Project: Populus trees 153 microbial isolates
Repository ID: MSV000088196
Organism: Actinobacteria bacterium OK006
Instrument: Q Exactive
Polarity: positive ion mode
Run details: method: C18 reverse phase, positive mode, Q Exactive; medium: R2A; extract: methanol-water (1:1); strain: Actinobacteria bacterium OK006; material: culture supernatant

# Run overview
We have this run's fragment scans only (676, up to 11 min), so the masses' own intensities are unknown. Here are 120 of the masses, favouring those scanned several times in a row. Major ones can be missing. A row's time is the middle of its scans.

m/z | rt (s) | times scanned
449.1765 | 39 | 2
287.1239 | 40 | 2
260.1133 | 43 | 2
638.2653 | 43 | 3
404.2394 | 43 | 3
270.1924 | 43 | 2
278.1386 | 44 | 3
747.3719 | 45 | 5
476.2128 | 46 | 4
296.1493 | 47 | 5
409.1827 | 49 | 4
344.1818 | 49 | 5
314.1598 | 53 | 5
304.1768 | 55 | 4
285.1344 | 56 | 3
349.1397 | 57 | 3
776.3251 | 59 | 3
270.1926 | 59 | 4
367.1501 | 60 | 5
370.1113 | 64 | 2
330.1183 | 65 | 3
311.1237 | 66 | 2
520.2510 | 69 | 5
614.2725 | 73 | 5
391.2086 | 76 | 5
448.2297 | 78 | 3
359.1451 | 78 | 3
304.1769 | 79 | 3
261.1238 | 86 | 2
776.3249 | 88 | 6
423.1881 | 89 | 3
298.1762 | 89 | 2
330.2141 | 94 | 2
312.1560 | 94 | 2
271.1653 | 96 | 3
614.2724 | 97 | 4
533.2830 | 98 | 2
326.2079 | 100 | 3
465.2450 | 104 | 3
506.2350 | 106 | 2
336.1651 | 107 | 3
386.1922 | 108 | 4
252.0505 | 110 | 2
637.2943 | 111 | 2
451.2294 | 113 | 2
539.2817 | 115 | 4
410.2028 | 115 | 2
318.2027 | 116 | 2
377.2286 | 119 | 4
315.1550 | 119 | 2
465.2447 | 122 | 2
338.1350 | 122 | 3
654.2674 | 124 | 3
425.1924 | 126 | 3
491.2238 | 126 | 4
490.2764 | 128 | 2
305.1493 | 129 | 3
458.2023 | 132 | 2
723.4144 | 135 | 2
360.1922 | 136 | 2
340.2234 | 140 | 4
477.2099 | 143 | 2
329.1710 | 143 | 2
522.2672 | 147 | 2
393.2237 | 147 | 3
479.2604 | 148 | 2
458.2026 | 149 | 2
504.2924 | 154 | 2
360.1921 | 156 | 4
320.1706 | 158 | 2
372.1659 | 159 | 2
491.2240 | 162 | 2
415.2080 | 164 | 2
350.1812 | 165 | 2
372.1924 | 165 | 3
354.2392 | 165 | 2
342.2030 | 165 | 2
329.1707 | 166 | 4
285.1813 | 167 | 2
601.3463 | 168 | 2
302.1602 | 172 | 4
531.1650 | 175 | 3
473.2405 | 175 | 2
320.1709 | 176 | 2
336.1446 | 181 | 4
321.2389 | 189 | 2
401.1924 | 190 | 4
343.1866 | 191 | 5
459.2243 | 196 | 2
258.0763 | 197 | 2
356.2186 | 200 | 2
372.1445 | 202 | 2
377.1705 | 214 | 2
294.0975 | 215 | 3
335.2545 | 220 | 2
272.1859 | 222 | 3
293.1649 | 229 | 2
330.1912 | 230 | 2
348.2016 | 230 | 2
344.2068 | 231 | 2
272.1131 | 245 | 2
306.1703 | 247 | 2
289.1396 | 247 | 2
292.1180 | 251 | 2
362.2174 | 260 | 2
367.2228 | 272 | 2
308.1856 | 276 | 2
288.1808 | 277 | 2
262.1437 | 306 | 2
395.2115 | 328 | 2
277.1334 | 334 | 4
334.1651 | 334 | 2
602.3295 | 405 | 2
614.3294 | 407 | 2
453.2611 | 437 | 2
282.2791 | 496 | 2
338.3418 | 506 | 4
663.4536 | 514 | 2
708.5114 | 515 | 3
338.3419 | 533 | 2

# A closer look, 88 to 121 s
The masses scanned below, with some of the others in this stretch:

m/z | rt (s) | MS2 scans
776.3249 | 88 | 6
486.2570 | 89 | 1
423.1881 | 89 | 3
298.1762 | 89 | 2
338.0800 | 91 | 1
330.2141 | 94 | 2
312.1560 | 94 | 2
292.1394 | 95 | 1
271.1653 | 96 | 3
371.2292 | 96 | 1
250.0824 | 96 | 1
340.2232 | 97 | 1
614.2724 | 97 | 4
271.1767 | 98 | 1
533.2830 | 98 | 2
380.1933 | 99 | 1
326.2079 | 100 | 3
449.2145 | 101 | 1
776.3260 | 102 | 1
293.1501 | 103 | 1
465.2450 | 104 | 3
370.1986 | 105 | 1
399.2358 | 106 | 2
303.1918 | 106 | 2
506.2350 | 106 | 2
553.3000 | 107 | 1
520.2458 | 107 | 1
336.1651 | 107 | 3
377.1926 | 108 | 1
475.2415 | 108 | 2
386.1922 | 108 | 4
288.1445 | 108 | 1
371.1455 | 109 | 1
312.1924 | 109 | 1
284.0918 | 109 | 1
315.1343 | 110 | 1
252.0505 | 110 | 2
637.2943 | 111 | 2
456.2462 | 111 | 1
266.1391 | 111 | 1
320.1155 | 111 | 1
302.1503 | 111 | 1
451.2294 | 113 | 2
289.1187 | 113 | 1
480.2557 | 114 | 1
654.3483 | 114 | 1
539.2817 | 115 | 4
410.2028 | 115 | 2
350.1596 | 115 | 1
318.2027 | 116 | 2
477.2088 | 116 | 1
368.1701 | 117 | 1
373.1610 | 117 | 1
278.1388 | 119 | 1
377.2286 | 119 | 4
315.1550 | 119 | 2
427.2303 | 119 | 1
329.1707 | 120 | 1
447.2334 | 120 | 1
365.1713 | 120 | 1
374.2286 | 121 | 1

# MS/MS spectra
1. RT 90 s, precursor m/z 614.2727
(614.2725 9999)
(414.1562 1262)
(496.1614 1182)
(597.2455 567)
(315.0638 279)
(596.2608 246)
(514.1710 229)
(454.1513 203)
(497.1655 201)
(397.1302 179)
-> Neutral losses: NH3 to 597.2455, H2O to 596.2608.

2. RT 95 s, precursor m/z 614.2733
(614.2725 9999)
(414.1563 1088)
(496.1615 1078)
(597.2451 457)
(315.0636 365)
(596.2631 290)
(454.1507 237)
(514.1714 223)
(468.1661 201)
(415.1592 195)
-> Neutral losses: H2O to 596.2631. Tentative formulas, best first: C31H40N3O10+, score 0.12.

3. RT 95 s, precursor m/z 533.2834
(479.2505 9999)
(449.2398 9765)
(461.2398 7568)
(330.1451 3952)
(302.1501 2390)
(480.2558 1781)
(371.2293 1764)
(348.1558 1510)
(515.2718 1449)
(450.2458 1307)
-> Neutral losses: H2O to 515.2718, 3 H2O to 479.2505, C6H10O5 to 371.2293. Tentative formulas, best first: C26H42N2NaO8+, score 0.14.

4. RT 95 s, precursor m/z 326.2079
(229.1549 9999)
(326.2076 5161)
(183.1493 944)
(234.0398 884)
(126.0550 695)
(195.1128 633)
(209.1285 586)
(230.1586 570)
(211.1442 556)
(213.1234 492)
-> Ion C16H28N3O4+, likely [M+H]+ of C16H27N3O4; structure open. Likely class: Polypeptides.
Peak assignments: 326.2076 C16H28N3O4+ precursor | 229.1549 C11H21N2O3+ (C5H7NO lost) | 213.1234 C10H17N2O3+ | 211.1442 C11H19N2O2+ | 209.1285 C11H17N2O2+ | 195.1128 C10H15N2O2+ | 183.1493 C10H19N2O+ | 126.0550 C6H8NO2+
Possible structures for C16H27N3O4 [M+H]+ (probability): Pro-Ile-Pro, CCC(C)C(NC(=O)C1CCCN1)C(=O)N1CCCC1C(=O)O (20%) | Pro-Pro-Ile, CCC(C)C(NC(=O)C1CCCN1C(=O)C1CCCN1)C(=O)O (11%) | Pro-Leu-Pro, CC(C)CC(NC(=O)C1CCCN1)C(=O)N1CCCC1C(=O)O (8%) | Pro-Pro-Leu, CC(C)CC(NC(=O)C1CCCN1C(=O)C1CCCN1)C(=O)O (5%) | something else (56%)

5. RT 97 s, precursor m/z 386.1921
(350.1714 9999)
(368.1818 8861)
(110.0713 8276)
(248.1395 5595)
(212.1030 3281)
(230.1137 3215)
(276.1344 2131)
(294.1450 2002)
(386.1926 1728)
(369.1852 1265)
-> Ion C17H28N3O7+, likely [M+H]+ of C17H27N3O7; structure open.
Peak assignments: 386.1926 C17H28N3O7+ precursor | 368.1818 C17H26N3O6+ (H2O lost) | 350.1714 C17H24N3O5+ (2 H2O lost) | 294.1450 C14H20N3O4+ (C3H8O3 lost) | 276.1344 C14H18N3O3+ | 248.1395 C13H18N3O2+ | 230.1137 C9H16N3O4+ | 212.1030 C9H14N3O3+ | 110.0713 C5H8N3+

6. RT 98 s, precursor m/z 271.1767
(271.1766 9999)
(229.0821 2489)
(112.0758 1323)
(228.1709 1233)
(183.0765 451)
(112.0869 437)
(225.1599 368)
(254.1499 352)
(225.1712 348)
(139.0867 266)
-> Neutral losses: NH3 to 254.1499, HNCO to 228.1709, CH2O2 to 225.1712. Small ions: 139.0867 C7H11N2O+, 112.0869 C5H10N3+, 112.0758 C6H10NO+.

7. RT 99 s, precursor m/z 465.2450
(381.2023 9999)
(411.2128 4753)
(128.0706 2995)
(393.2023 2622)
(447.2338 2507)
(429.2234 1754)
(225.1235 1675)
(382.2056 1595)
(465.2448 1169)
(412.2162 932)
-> Neutral losses: H2O to 447.2338, 2 H2O to 429.2234, 3 H2O to 411.2128. Tentative formulas, best first: C20H37N2O10+, score 0.77. The first would be C20H36N2O10 as [M+H]+. Under C20H37N2O10+: assigned ions: 447.2338 C20H35N2O9+, 429.2234 C20H33N2O8+, 411.2128 C20H31N2O7+, 393.2023 C20H29N2O6+, 381.2023 C19H29N2O6+, 225.1235 C11H17N2O3+, 128.0706 C6H10NO2+.

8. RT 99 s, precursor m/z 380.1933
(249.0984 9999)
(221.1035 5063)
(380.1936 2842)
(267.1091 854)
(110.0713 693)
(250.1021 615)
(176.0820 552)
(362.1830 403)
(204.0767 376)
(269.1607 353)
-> Ion C17H26N5O5+, likely [M+H]+ of C17H25N5O5; structure open. Likely class: Polypeptides.
Peak assignments: 380.1936 C17H26N5O5+ precursor | 362.1830 C17H24N5O4+ (H2O lost) | 267.1091 C11H15N4O4+ | 249.0984 C11H13N4O3+ | 221.1035 C10H13N4O2+ | 176.0820 C9H10N3O+ | 110.0713 C5H8N3+

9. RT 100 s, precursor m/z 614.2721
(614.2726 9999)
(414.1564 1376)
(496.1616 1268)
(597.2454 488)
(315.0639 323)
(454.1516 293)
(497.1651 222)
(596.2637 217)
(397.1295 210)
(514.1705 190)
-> The ion is best explained as C30H38F2N7O3S+.
Peak assignments: 614.2726 C30H38F2N7O3S+ precursor | 597.2454 C30H35F2N6O3S+ (NH3 lost) | 596.2637 C30H36F2N7O2S+ (H2O lost) | 514.1705 C25H26F2N5O3S+ | 496.1616 C25H24F2N5O2S+ | 454.1516 C23H22F2N5OS+ | 397.1295 C21H19F2N4S+

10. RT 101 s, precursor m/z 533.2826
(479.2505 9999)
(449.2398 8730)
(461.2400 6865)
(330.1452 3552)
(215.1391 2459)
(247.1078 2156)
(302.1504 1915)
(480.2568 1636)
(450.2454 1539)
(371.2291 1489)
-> Neutral losses: 3 H2O to 479.2505, C6H10O5 to 371.2291.

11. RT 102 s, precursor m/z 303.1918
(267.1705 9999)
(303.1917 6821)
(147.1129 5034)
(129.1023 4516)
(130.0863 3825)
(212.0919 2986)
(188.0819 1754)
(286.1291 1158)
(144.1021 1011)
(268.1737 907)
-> Ion C14H27N2O5+, likely [M+H]+ of C14H26N2O5; structure open.
Peak assignments: 303.1917 C14H27N2O5+ precursor | 267.1705 C14H23N2O3+ (2 H2O lost) | 147.1129 C6H15N2O2+ | 144.1021 C7H14NO2+ | 130.0863 C6H12NO2+ | 129.1023 C6H13N2O+

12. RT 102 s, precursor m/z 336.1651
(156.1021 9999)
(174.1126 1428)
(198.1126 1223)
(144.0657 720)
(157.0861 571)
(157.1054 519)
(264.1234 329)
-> Ion C14H26NO8+, likely [M+H]+ of C14H25NO8; structure open.
Peak assignments: 198.1126 C10H16NO3+ | 174.1126 C8H16NO3+ | 157.0861 C8H13O3+ | 156.1021 C8H14NO2+ | 144.0657 C6H10NO3+
Possible structures for C14H25NO8 [M+H]+ (probability): O=C(O)CCCCCCC(=O)NC1OC(CO)C(O)C(O)C1O (in silico) (12%) | something else (88%)

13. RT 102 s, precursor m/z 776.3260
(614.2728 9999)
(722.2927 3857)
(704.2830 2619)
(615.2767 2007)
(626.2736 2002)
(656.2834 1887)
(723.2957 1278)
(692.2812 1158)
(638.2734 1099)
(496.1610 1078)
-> Neutral losses: 3 H2O to 722.2927, C6H10O5 to 614.2728.

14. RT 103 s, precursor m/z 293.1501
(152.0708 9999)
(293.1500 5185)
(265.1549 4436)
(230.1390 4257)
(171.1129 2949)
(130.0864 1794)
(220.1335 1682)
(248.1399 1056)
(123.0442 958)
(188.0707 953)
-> Ion C15H21N2O4+, likely [M+H]+ of C15H20N2O4; structure open.
Peak assignments: 293.1500 C15H21N2O4+ precursor | 265.1549 C14H21N2O3+ (CO lost) | 220.1335 C13H18NO2+ (C2H3NO2 lost) | 188.0707 C11H10NO2+ | 171.1129 C8H15N2O2+ | 152.0708 C8H10NO2+ | 130.0864 C6H12NO2+ | 123.0442 C7H7O2+
Possible structures for C15H20N2O4 [M+H]+ (probability): CC(C)CC1NC(=O)C(Cc2ccc(O)c(O)c2)NC1=O (in silico) (21%) | something else (79%)

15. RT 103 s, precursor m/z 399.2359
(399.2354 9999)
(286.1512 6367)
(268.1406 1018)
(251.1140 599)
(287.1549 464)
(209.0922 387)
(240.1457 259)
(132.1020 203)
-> Ion C17H31N6O5+, likely [M+H]+ of C17H30N6O5; structure open.
Peak assignments: 399.2354 C17H31N6O5+ precursor | 286.1512 C11H20N5O4+ | 268.1406 C11H18N5O3+ | 251.1140 C11H15N4O3+ | 240.1457 C10H18N5O2+ | 209.0922 C10H13N2O3+

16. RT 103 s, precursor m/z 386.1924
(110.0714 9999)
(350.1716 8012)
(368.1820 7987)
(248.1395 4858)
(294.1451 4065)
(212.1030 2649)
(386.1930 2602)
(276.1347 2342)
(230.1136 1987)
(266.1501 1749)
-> Composition C17H28N3O7+; not identified further.
Peak assignments: 386.1930 C17H28N3O7+ precursor | 368.1820 C17H26N3O6+ (H2O lost) | 350.1716 C17H24N3O5+ (2 H2O lost) | 294.1451 C14H20N3O4+ (C3H8O3 lost) | 276.1347 C14H18N3O3+ | 266.1501 C13H20N3O3+ | 248.1395 C13H18N3O2+ | 230.1136 C9H16N3O4+ | 212.1030 C9H14N3O3+ | 110.0714 C5H8N3+

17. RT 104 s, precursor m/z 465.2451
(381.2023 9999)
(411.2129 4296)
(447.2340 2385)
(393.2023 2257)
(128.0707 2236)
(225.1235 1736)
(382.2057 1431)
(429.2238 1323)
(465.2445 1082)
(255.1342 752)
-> Neutral losses: H2O to 447.2340, 2 H2O to 429.2238, 3 H2O to 411.2129. Tentative formulas, best first: C20H37N2O10+, score 0.70. The first would be C20H36N2O10 as [M+H]+. Under C20H37N2O10+: assigned ions: 447.2340 C20H35N2O9+, 429.2238 C20H33N2O8+, 411.2129 C20H31N2O7+, 393.2023 C20H29N2O6+, 381.2023 C19H29N2O6+, 255.1342 C12H19N2O4+, 225.1235 C11H17N2O3+, 128.0707 C6H10NO2+.

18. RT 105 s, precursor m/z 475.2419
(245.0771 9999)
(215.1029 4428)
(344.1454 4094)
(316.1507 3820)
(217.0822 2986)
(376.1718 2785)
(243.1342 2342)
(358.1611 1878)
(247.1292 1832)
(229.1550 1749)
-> Ion C20H35N4O9+, likely [M+H]+ of C20H34N4O9; structure open. Likely class: Polypeptides.
Peak assignments: 376.1718 C15H26N3O8+ (C5H9NO lost) | 358.1611 C15H24N3O7+ | 344.1454 C14H22N3O7+ | 316.1507 C13H22N3O6+ | 247.1292 C10H19N2O5+ | 245.0771 C9H13N2O6+ | 243.1342 C11H19N2O4+ | 229.1550 C11H21N2O3+ | 217.0822 C8H13N2O5+ | 215.1029 C9H15N2O4+

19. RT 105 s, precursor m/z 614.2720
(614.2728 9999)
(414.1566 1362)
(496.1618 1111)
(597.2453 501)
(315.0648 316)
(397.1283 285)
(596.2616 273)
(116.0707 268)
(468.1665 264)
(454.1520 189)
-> Neutral losses: NH3 to 597.2453, H2O to 596.2616. Small ions: 116.0707 C5H10NO2+. Tentative formulas, best first: C31H40N3O10+, score 0.31.

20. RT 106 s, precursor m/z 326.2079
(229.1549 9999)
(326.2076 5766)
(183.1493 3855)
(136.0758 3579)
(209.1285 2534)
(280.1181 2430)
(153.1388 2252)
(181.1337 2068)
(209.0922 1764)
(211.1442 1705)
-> Ion C16H28N3O4+, likely [M+H]+ of C16H27N3O4; structure open.
Peak assignments: 326.2076 C16H28N3O4+ precursor | 229.1549 C11H21N2O3+ (C5H7NO lost) | 211.1442 C11H19N2O2+ | 209.1285 C11H17N2O2+ | 209.0922 C10H13N2O3+ | 183.1493 C10H19N2O+ | 181.1337 C10H17N2O+ | 153.1388 C9H17N2+ | 136.0758 C8H10NO+

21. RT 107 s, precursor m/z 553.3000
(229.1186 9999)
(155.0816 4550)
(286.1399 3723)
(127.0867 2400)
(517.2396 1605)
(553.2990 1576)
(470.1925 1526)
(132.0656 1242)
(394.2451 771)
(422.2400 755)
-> Ion C25H41N6O8+, likely [M+H]+ of C25H40N6O8; structure open. Likely class: Polypeptides.
Peak assignments: 553.2990 C25H41N6O8+ precursor | 422.2400 C20H32N5O5+ | 286.1399 C12H20N3O5+ | 229.1186 C10H17N2O4+ | 155.0816 C7H11N2O2+ | 132.0656 C5H10NO3+ | 127.0867 C6H11N2O+

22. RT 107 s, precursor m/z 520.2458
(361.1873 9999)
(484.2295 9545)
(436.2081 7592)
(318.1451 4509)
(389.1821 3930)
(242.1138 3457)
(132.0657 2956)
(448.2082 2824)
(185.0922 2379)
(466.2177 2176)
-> Small ions: 132.0657 C5H10NO3+.

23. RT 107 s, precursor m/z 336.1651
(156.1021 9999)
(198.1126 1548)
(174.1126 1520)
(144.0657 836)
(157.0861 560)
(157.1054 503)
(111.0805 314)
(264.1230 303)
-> Composition C14H26NO8+; not identified further.
Peak assignments: 198.1126 C10H16NO3+ | 174.1126 C8H16NO3+ | 157.0861 C8H13O3+ | 156.1021 C8H14NO2+ | 144.0657 C6H10NO3+

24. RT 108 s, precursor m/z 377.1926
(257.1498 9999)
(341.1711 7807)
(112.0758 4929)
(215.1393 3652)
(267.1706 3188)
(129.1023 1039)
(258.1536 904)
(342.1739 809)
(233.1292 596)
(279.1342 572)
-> Ion C16H29N2O8+, likely [M+H]+ of C16H28N2O8; structure open.
Peak assignments: 341.1711 C16H25N2O6+ (2 H2O lost) | 279.1342 C14H19N2O4+ | 267.1706 C14H23N2O3+ | 257.1498 C12H21N2O4+ | 233.1292 C13H17N2O2+ | 215.1393 C10H19N2O3+ | 129.1023 C6H13N2O+ | 112.0758 C6H10NO+

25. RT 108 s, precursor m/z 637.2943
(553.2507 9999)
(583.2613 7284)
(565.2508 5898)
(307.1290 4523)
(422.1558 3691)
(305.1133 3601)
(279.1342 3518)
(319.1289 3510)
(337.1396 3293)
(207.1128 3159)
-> Neutral losses: 3 H2O to 583.2613.

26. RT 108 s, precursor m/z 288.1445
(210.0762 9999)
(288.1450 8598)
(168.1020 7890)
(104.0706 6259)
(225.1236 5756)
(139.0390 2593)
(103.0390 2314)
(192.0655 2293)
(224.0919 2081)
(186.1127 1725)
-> Ion C13H22NO6+, likely [M+H]+ of C13H21NO6; structure open.
Peak assignments: 288.1450 C13H22NO6+ precursor | 224.0919 C11H14NO4+ | 210.0762 C10H12NO4+ | 192.0655 C10H10NO3+ | 186.1127 C9H16NO3+ | 168.1020 C9H14NO2+ | 139.0390 C7H7O3+ | 104.0706 C4H10NO2+ | 103.0390 C4H7O3+

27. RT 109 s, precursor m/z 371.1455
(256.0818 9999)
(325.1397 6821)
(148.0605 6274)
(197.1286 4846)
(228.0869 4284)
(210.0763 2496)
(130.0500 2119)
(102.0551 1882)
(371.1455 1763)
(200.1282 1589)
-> Ion C16H23N2O8+, likely [M+H]+ of C16H22N2O8; structure open. Likely class: Carboxylic acids and derivatives.
Peak assignments: 371.1455 C16H23N2O8+ precursor | 325.1397 C15H21N2O6+ (CH2O2 lost) | 256.0818 C11H14NO6+ | 228.0869 C10H14NO5+ | 210.0763 C10H12NO4+ | 200.1282 C10H18NO3+ | 197.1286 C10H17N2O2+ | 148.0605 C5H10NO4+ | 130.0500 C5H8NO3+ | 102.0551 C4H8NO2+

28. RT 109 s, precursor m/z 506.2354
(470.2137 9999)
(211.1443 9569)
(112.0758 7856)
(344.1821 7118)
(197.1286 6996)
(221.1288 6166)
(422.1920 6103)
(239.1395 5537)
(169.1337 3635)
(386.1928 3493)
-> Ion C21H36N3O11+, likely [M+H]+ of C21H35N3O11; structure open.
Peak assignments: 470.2137 C21H32N3O9+ (2 H2O lost) | 422.1920 C20H28N3O7+ | 386.1928 C17H28N3O7+ | 344.1821 C15H26N3O6+ | 239.1395 C12H19N2O3+ | 221.1288 C12H17N2O2+ | 211.1443 C11H19N2O2+ | 197.1286 C10H17N2O2+ | 169.1337 C9H17N2O+ | 112.0758 C6H10NO+

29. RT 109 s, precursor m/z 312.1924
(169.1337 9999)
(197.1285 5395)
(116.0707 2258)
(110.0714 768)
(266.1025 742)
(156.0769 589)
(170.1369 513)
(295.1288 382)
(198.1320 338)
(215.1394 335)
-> [M+H]+ of C15H25N3O4; a weak lead is Pro-Val-Pro, CC(C)C(NC(=O)C1CCCN1)C(=O)N1CCCC1C(=O)O or something close to it.
Peak assignments: 197.1285 C10H17N2O2+ | 169.1337 C9H17N2O+ | 156.0769 C6H10N3O2+ | 116.0707 C5H10NO2+ | 110.0714 C5H8N3+
Possible structures for C15H25N3O4 [M+H]+ (probability): Pro-Val-Pro, CC(C)C(NC(=O)C1CCCN1)C(=O)N1CCCC1C(=O)O (29%) | Val-pro-pro, CC(C)C(N)C(=O)N1CCCC1C(=O)N1CCCC1C(=O)O (11%) | something else (60%)

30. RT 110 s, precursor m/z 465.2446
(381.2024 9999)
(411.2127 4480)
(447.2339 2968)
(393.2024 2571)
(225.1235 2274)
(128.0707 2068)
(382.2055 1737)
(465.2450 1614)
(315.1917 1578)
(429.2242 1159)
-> Neutral losses: H2O to 447.2339, 2 H2O to 429.2242, 3 H2O to 411.2127. Small ions: 128.0707 C6H10NO2+.

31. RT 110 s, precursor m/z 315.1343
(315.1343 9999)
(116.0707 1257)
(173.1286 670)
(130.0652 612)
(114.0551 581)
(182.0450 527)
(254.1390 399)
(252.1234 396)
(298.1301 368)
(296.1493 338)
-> Small ions: 173.1286 C8H17N2O2+, 130.0652 C9H8N+, 116.0707 C5H10NO2+, 114.0551 C5H8NO2+. Often a marker: 130.0652 (indole methylene); isomers are possible. Tentative formulas, best first: C17H19N2O4+, score 0.27.

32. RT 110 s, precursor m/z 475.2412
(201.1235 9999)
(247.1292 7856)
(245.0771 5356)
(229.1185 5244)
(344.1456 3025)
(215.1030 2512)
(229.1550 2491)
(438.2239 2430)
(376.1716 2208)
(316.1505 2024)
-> Ion formula probably C20H35N4O9+.
Peak assignments: 376.1716 C15H26N3O8+ (C5H9NO lost) | 344.1456 C14H22N3O7+ | 316.1505 C13H22N3O6+ | 247.1292 C10H19N2O5+ | 245.0771 C9H13N2O6+ | 229.1550 C11H21N2O3+ | 229.1185 C10H17N2O4+ | 215.1030 C9H15N2O4+ | 201.1235 C9H17N2O3+

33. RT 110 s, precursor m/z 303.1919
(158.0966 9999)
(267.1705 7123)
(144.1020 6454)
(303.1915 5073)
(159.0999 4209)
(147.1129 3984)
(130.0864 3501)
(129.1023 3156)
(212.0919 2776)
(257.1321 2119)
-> Ion C14H27N2O5+, likely [M+H]+ of C14H26N2O5; structure open. Likely class: Carboxylic acids and derivatives.
Peak assignments: 303.1915 C14H27N2O5+ precursor | 267.1705 C14H23N2O3+ (2 H2O lost) | 158.0966 C11H12N+ | 147.1129 C6H15N2O2+ | 144.1020 C7H14NO2+ | 130.0864 C6H12NO2+ | 129.1023 C6H13N2O+

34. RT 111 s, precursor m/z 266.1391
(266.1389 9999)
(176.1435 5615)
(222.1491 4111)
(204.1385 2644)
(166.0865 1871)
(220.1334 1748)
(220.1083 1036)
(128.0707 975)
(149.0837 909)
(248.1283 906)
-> Composition C14H20NO4+; not identified further.
Peak assignments: 266.1389 C14H20NO4+ precursor | 248.1283 C14H18NO3+ (H2O lost) | 222.1491 C13H20NO2+ (CO2 lost) | 220.1334 C13H18NO2+ (CH2O2 lost) | 204.1385 C13H18NO+ (CH2O3 lost) | 176.1435 C12H18N+ (C2H2O4 lost) | 166.0865 C9H12NO2+ | 149.0837 C9H11NO+• | 128.0707 C6H10NO2+

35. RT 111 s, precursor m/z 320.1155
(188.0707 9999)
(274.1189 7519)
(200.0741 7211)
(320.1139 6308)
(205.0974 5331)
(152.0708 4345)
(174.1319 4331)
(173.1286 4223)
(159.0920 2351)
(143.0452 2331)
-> Small ions: 159.0920 C10H11N2+, 152.0708 C8H10NO2+. Often a marker: 159.0920 (tryptophan immonium); isomers are possible.

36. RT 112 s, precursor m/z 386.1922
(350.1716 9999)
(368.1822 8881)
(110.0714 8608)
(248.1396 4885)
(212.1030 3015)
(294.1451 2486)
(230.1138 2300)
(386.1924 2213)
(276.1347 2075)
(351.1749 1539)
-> Composition C17H28N3O7+; not identified further.
Peak assignments: 386.1924 C17H28N3O7+ precursor | 368.1822 C17H26N3O6+ (H2O lost) | 350.1716 C17H24N3O5+ (2 H2O lost) | 294.1451 C14H20N3O4+ (C3H8O3 lost) | 276.1347 C14H18N3O3+ | 248.1396 C13H18N3O2+ | 230.1138 C9H16N3O4+ | 212.1030 C9H14N3O3+ | 110.0714 C5H8N3+

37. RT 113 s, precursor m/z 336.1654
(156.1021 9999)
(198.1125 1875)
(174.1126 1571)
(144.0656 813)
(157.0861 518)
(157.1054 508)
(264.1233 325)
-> Composition C14H26NO8+; not identified further.
Peak assignments: 198.1125 C10H16NO3+ | 174.1126 C8H16NO3+ | 157.0861 C8H13O3+ | 156.1021 C8H14NO2+ | 144.0656 C6H10NO3+

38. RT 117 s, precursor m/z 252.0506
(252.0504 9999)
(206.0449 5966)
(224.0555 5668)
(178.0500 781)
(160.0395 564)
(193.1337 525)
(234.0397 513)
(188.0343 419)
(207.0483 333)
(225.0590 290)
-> Ion C11H10NO6+, likely [M+H]+ of C11H9NO6; structure open.
Peak assignments: 252.0504 C11H10NO6+ precursor | 234.0397 C11H8NO5+ (H2O lost) | 224.0555 C10H10NO5+ (CO lost) | 206.0449 C10H8NO4+ (CH2O2 lost) | 188.0343 C10H6NO3+ (CH2O2 + H2O lost) | 178.0500 C9H8NO3+ (C2H2O3 lost) | 160.0395 C9H6NO2+ (C2H4O4 lost)
Possible structures for C11H9NO6 [M+H]+ (probability): O=C(O)c1cc(C(=O)O)c2c(n1)C(O)C(O)C=C2 (in silico) (13%) | something else (87%)

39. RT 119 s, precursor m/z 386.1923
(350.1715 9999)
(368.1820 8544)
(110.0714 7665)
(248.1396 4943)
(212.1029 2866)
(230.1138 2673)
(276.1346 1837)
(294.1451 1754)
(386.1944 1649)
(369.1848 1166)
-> Ion C17H28N3O7+, likely [M+H]+ of C17H27N3O7; structure open.
Peak assignments: 386.1944 C17H28N3O7+ precursor | 368.1820 C17H26N3O6+ (H2O lost) | 350.1715 C17H24N3O5+ (2 H2O lost) | 294.1451 C14H20N3O4+ (C3H8O3 lost) | 276.1346 C14H18N3O3+ | 248.1396 C13H18N3O2+ | 230.1138 C9H16N3O4+ | 212.1029 C9H14N3O3+ | 110.0714 C5H8N3+

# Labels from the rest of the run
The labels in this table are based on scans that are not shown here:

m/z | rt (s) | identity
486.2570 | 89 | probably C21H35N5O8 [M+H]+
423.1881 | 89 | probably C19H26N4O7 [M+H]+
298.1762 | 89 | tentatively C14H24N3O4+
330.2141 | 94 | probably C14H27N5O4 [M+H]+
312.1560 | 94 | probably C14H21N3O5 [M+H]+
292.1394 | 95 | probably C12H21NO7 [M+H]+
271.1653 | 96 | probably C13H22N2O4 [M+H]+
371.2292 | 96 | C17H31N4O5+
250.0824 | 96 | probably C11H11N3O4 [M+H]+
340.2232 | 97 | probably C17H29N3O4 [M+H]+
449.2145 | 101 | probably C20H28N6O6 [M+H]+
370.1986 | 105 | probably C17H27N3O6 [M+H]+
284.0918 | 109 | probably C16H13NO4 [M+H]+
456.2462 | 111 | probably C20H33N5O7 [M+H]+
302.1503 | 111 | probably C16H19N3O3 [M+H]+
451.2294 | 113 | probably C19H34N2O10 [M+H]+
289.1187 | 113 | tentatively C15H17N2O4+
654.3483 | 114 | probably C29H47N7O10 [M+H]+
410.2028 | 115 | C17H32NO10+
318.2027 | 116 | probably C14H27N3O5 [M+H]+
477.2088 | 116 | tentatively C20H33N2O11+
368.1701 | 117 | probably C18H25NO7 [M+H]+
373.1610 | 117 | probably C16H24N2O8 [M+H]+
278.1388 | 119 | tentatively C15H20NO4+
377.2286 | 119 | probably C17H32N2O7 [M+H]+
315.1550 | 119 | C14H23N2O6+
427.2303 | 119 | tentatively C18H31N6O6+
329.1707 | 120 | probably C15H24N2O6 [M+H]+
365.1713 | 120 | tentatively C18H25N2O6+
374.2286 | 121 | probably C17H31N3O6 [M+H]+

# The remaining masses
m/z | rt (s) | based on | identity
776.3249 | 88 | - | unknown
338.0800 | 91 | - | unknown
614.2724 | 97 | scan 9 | C30H38F2N7O3S+
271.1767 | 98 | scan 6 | unknown
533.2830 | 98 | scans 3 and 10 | unknown
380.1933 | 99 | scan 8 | probably C17H25N5O5 [M+H]+
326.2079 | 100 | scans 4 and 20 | probably C16H27N3O4 [M+H]+
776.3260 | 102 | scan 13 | unknown
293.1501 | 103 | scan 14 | probably C15H20N2O4 [M+H]+
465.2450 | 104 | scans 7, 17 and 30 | unknown
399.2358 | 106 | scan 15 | probably C17H30N6O5 [M+H]+
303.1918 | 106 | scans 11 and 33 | probably C14H26N2O5 [M+H]+
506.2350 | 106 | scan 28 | probably C21H35N3O11 [M+H]+
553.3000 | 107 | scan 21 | probably C25H40N6O8 [M+H]+
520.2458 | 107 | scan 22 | unknown
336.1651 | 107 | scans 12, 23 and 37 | probably C14H25NO8 [M+H]+
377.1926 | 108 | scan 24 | probably C16H28N2O8 [M+H]+
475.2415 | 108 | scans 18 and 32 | probably C20H34N4O9 [M+H]+
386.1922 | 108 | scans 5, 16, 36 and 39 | probably C17H27N3O7 [M+H]+
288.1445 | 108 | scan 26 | probably C13H21NO6 [M+H]+
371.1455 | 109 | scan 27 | probably C16H22N2O8 [M+H]+
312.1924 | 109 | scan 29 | tentatively Pro-Val-Pro or an isomer, C15H25N3O4 [M+H]+
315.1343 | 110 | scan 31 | unknown
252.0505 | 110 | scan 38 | probably C11H9NO6 [M+H]+
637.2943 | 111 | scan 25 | unknown
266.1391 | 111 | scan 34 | C14H20NO4+
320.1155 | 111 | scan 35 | unknown
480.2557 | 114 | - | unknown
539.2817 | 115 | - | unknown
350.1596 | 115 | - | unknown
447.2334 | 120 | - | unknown